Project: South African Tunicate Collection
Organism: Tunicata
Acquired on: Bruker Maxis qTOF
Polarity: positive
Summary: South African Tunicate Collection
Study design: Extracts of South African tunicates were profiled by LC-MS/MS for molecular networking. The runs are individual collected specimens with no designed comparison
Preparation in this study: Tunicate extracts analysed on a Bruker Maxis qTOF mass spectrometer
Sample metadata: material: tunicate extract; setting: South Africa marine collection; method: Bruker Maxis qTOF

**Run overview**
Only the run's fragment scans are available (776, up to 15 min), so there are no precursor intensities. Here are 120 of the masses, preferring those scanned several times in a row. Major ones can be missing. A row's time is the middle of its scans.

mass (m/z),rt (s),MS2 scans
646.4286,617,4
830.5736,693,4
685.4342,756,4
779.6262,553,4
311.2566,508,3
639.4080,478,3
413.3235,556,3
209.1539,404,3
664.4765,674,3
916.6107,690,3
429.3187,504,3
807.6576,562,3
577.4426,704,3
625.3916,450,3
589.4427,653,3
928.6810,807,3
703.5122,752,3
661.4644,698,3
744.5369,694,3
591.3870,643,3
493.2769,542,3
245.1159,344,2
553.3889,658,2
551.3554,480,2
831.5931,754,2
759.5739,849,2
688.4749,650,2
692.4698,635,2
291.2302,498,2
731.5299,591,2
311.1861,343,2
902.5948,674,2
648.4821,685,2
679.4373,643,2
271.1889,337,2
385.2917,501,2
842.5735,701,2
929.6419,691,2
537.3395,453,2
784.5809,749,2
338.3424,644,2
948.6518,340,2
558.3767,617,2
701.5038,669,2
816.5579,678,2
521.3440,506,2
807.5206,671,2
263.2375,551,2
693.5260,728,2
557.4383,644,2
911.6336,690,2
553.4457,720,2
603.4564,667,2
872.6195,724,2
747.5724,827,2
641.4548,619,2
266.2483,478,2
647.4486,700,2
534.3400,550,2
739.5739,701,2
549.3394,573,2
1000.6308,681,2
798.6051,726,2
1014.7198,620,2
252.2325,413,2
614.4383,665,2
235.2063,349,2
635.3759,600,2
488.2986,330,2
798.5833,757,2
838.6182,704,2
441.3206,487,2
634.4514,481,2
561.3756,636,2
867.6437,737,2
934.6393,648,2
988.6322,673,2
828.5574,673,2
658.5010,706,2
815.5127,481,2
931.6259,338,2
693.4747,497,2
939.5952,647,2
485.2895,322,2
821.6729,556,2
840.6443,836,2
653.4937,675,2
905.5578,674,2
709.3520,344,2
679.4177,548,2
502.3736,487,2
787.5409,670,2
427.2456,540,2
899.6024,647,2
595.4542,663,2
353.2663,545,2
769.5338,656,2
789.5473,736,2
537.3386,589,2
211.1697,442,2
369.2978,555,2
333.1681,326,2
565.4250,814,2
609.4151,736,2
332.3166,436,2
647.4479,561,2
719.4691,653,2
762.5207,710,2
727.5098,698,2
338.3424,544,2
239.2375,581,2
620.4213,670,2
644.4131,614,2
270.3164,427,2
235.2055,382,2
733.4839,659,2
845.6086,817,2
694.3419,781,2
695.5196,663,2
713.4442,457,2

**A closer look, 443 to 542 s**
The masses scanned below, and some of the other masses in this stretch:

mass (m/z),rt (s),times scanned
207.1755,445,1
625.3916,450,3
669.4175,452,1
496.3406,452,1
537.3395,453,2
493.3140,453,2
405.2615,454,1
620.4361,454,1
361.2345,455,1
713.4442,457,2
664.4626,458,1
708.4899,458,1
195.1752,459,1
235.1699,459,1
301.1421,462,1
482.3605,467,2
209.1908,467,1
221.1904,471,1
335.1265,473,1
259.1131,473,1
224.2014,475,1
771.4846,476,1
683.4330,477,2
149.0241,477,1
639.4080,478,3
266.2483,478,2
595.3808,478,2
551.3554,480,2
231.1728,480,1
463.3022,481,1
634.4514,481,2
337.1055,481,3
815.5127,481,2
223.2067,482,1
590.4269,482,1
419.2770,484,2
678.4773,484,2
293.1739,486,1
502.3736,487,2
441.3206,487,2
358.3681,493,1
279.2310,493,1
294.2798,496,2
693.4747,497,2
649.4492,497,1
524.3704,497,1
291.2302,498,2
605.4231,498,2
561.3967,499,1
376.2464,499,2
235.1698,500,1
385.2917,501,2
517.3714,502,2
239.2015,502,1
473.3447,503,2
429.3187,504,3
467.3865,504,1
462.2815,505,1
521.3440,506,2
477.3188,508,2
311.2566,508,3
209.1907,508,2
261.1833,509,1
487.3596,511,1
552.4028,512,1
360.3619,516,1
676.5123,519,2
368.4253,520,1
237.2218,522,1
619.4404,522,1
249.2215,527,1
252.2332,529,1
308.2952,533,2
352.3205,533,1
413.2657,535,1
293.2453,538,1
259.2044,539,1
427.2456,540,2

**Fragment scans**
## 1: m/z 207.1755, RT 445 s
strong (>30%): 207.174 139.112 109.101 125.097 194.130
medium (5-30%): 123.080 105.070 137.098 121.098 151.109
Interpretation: Best ion formula, uncertain: C14H23O+.

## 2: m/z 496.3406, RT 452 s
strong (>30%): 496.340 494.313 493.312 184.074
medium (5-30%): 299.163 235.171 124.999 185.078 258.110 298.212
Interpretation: [M+H]+ of LPC 16:0, C24H50NO7P (rule-based lipid annotation).
Peak formulas, by exact mass: 124.999: C2H6O4P+; 184.074: C5H15NO4P+; 235.171: C15H23O2+; 258.110: C8H21NO6P+; 299.163: C12H28O6P+; 496.340: precursor

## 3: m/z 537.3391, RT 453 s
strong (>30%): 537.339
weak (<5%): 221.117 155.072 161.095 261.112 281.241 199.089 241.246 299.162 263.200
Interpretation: Best ion formula, uncertain: C28H50NaO8+.
Chance of each structure for C28H50O8 [M+Na]+: CC(C)(C)CC(C)(C)c1ccc(OCCOCCOCCOCCOCCOCCOCCO)cc1, p=0.38; not listed, p=0.62
Peak formulas, by exact mass: 155.072: C8H11O3+; 161.095: C9H14NaO+; 537.339: precursor

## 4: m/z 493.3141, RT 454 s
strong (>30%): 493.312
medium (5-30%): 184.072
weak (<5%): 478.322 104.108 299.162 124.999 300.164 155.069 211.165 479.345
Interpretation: Fragments with one fitting formula: 104.108 C5H14NO+. No formula scored well. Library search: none.

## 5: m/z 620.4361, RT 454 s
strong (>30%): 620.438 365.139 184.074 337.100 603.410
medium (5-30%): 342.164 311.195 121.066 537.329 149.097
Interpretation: Losses from the precursor: NH3 to 603.410. Fragments with one fitting formula: 149.097 C10H13O+. No formula scored well. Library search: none.

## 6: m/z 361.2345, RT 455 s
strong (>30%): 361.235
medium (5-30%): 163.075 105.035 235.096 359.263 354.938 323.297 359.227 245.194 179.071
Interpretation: Formula candidates: C20H34NaO4+ 0.16; C22H33O4+ 0.16. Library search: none.

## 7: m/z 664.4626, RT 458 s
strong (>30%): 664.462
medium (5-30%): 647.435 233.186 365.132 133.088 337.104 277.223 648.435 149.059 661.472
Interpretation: Best ion formula, uncertain: C34H66NO11+.

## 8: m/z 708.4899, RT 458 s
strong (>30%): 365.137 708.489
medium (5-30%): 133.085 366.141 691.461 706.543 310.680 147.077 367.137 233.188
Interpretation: Best ion formula, uncertain: C36H70NO12+. The call may need more than this one scan.

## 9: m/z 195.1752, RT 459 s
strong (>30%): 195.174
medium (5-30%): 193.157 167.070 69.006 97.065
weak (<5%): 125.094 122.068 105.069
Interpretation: Ion formula C13H23O+; adduct and structure open. This scan alone may not settle the call.

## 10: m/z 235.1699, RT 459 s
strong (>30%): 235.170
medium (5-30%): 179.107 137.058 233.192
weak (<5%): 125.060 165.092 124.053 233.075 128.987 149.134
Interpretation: Ion C15H23O2+, likely [M+H]+ of C15H22O2; structure open.

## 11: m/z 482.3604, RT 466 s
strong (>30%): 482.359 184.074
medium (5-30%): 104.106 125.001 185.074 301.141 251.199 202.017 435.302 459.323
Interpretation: Ion formula C24H53NO6P+; adduct and structure open. This scan alone may not settle the call.

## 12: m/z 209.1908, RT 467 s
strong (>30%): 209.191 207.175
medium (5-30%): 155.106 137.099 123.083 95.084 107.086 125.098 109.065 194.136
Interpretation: Ion formula C14H25O+; adduct and structure open. This scan alone may not settle the call.

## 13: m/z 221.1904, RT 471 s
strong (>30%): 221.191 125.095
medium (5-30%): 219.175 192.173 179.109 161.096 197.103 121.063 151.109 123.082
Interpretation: Best ion formula, uncertain: C15H25O+.

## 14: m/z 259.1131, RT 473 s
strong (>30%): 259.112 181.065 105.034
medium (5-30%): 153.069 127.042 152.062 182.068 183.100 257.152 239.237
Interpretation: Ion C19H15O+, likely [M+H]+ of C19H14O; structure open.
Chance of each structure for C19H14O [M+H]+: O=C(c1ccccc1)c1ccc(-c2ccccc2)cc1, p=0.42; O=C(c1ccccc1)c1ccc2c3c(cccc13)CC2, p=0.03; not listed, p=0.55
Peak formulas, by exact mass: 105.034: C7H5O+; 153.069: C12H9+; 181.065: C13H9O+; 259.112: precursor

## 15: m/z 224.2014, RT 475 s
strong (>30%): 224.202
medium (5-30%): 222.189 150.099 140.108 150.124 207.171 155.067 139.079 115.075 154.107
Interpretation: Best ion formula, uncertain: C14H26NO+.

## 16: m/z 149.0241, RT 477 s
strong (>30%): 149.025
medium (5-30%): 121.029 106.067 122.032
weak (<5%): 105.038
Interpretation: Best ion formula, uncertain: C8H5O3+.

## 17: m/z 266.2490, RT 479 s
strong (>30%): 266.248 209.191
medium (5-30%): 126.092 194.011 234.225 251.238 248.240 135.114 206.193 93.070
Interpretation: Best ion formula, uncertain: C17H32NO+.

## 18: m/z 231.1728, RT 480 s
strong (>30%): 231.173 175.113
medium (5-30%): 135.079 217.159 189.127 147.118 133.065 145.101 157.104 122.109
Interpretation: Best ion formula, uncertain: C14H24NaO+. This ion alone may not settle the call.

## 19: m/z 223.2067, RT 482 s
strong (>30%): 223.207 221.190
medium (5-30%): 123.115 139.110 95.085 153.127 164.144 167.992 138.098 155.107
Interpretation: Best ion formula, uncertain: C15H27O+.

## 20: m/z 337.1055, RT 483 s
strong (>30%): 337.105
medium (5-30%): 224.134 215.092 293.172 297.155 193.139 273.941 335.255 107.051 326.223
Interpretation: Best ion formula, uncertain: C20H17O5+. Possibly formed in the source.

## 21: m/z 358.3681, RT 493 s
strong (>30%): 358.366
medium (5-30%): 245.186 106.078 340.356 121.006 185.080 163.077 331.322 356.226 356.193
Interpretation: Ion formula C22H48NO2+; adduct and structure open. This scan alone may not settle the call.

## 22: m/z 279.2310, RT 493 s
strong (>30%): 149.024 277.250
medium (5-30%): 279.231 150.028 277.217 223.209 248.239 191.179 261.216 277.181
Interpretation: Best ion formula, uncertain: C18H31O2+. Much of the strong signal is not assigned to this ion.

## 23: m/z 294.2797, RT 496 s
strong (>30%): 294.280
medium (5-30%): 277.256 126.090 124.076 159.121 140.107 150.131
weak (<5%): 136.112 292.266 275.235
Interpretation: Best ion formula, uncertain: C19H36NO+. This scan alone may not settle the call.

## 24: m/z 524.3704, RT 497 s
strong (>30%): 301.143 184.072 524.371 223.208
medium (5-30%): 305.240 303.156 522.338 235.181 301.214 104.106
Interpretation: [M+H]+ of LPC 18:0, C26H54NO7P (rule-based lipid annotation). The spectrum gives chain length, not branching or attachment site.
Peak formulas, by exact mass: 104.106: C5H14NO+; 184.072: C5H15NO4P+; 223.208: C15H27O+; 301.143: C11H26O7P+; 303.156: C11H28O7P+; 524.371: precursor

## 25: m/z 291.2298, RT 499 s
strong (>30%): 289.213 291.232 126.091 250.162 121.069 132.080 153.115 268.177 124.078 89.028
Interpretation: Best ion formula, uncertain: C19H31O2+. This scan alone may not settle the call. Much of the strong signal is not assigned to this ion.

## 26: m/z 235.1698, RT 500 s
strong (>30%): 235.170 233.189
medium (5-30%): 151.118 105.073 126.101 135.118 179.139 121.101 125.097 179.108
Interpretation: Best ion formula, uncertain: C15H23O2+.

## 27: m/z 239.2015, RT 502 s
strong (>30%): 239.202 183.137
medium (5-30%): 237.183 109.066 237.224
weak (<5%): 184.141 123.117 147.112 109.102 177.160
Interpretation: Ion formula C15H27O2+; adduct and structure open. This scan alone may not settle the call.
Peak formulas, by exact mass: 109.066: C7H9O+; 109.102: C8H13+; 123.117: C9H15+; 183.137: C11H19O2+; 239.202: precursor

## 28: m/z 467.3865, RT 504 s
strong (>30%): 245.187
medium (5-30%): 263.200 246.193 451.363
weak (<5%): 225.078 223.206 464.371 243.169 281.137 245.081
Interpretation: Formula candidates: C27H51N2O4+ 0.09. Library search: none.

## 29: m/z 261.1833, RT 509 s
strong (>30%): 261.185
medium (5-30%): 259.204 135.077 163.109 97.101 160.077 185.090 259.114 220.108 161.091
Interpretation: Best ion formula, uncertain: C15H26NaO2+. This ion alone may not settle the call.

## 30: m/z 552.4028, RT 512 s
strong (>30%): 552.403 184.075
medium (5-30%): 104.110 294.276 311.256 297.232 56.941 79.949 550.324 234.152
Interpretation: Ion C28H59NO7P+, likely [M+H]+ of C28H58NO7P; structure open.

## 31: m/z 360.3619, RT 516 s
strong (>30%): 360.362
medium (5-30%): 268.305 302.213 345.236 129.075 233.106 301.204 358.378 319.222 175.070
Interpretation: Best ion formula, uncertain: C25H46N+.

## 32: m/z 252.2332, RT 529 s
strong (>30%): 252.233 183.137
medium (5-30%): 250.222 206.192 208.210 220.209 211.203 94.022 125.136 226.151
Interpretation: Losses from the precursor: C2H6O to 206.192. No formula scored well. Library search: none.

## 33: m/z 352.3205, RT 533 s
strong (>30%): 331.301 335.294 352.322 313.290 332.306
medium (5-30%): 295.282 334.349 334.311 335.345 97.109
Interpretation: Best ion formula, uncertain: C22H42NO2+. Much of the strong signal is not assigned to this ion.

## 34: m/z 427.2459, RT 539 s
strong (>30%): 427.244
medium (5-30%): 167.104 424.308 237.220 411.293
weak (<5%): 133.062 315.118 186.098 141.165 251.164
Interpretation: Best ion formula, uncertain: C24H36NaO5+.
Peak formulas, by exact mass: 133.062: C7H10NaO+; 141.165: C10H21+; 167.104: C8H16NaO2+; 427.244: precursor

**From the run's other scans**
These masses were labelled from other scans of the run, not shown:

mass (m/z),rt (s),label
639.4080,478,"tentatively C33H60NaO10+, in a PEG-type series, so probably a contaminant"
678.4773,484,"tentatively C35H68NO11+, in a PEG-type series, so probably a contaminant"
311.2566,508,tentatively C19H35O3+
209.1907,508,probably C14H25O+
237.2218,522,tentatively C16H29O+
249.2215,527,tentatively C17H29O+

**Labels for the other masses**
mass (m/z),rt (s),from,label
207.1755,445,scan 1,tentatively C14H23O+
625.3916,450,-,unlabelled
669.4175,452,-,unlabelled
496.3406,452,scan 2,"LPC 16:0, C24H50NO7P [M+H]+"
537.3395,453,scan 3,tentatively C28H50NaO8+
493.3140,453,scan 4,unlabelled
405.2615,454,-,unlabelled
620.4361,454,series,"probably a PEG-type polymer or detergent, in a series 44.026 Da apart in neutral mass"
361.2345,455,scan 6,unlabelled
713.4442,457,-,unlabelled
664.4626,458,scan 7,"tentatively C34H66NO11+, in a PEG-type series, so probably a contaminant"
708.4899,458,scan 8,"tentatively C36H70NO12+, in a PEG-type series, so probably a contaminant"
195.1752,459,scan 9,probably C13H23O+
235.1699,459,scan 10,probably C15H22O2 [M+H]+
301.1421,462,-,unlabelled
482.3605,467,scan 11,probably C24H53NO6P+
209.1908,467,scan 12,probably C14H25O+
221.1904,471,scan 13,tentatively C15H25O+
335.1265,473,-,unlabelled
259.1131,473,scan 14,probably C19H14O [M+H]+
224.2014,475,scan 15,tentatively C14H26NO+
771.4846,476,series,"probably a PEG-type polymer or detergent, in a series 44.026 Da apart in neutral mass"
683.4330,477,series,"probably a PEG-type polymer or detergent, in a series 44.026 Da apart in neutral mass"
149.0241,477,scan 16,tentatively C8H5O3+
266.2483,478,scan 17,tentatively C17H32NO+
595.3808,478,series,"probably a PEG-type polymer or detergent, in a series 44.026 Da apart in neutral mass"
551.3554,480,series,"probably a PEG-type polymer or detergent, in a series 44.026 Da apart in neutral mass"
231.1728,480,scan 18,tentatively C14H24NaO+
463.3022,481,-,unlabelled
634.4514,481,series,"probably a PEG-type polymer or detergent, in a series 44.026 Da apart in neutral mass"
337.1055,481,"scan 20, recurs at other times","tentatively C20H17O5+ (perhaps background, or a peak's tail)"
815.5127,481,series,"probably a PEG-type polymer or detergent, in a series 44.026 Da apart in neutral mass"
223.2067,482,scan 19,tentatively C15H27O+
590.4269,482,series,"probably a PEG-type polymer or detergent, in a series 44.026 Da apart in neutral mass"
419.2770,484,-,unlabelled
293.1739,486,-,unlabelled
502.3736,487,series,"probably a PEG-type polymer or detergent, in a series 44.026 Da apart in neutral mass"
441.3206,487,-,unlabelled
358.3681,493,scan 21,probably C22H48NO2+
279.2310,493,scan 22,tentatively C18H31O2+ (the spectrum may be mixed)
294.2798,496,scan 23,tentatively C19H36NO+
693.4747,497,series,"probably a PEG-type polymer or detergent, in a series 44.026 Da apart in neutral mass"
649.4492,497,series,"probably a PEG-type polymer or detergent, in a series 44.026 Da apart in neutral mass"
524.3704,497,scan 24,"LPC 18:0, C26H54NO7P [M+H]+"
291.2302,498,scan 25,tentatively C19H31O2+ (the spectrum may be mixed)
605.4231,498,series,"probably a PEG-type polymer or detergent, in a series 44.026 Da apart in neutral mass"
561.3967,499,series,"probably a PEG-type polymer or detergent, in a series 44.026 Da apart in neutral mass"
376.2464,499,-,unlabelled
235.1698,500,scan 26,tentatively C15H23O2+
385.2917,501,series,"probably a PEG-type polymer or detergent, in a series 44.026 Da apart in neutral mass"
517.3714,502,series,"probably a PEG-type polymer or detergent, in a series 44.026 Da apart in neutral mass"
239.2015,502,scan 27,probably C15H27O2+
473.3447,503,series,"probably a PEG-type polymer or detergent, in a series 44.026 Da apart in neutral mass"
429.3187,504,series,"probably a PEG-type polymer or detergent, in a series 44.026 Da apart in neutral mass"
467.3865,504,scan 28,unlabelled
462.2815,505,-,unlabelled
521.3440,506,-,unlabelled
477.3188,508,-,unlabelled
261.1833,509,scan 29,tentatively C15H26NaO2+
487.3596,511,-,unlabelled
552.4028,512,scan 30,probably C28H58NO7P [M+H]+
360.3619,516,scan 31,tentatively C25H46N+
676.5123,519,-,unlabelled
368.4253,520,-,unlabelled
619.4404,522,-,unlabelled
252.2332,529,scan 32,unlabelled
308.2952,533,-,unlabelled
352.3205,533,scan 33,tentatively C22H42NO2+ (the spectrum may be mixed)
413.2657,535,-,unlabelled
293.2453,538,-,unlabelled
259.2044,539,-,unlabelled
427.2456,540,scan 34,tentatively C24H36NaO5+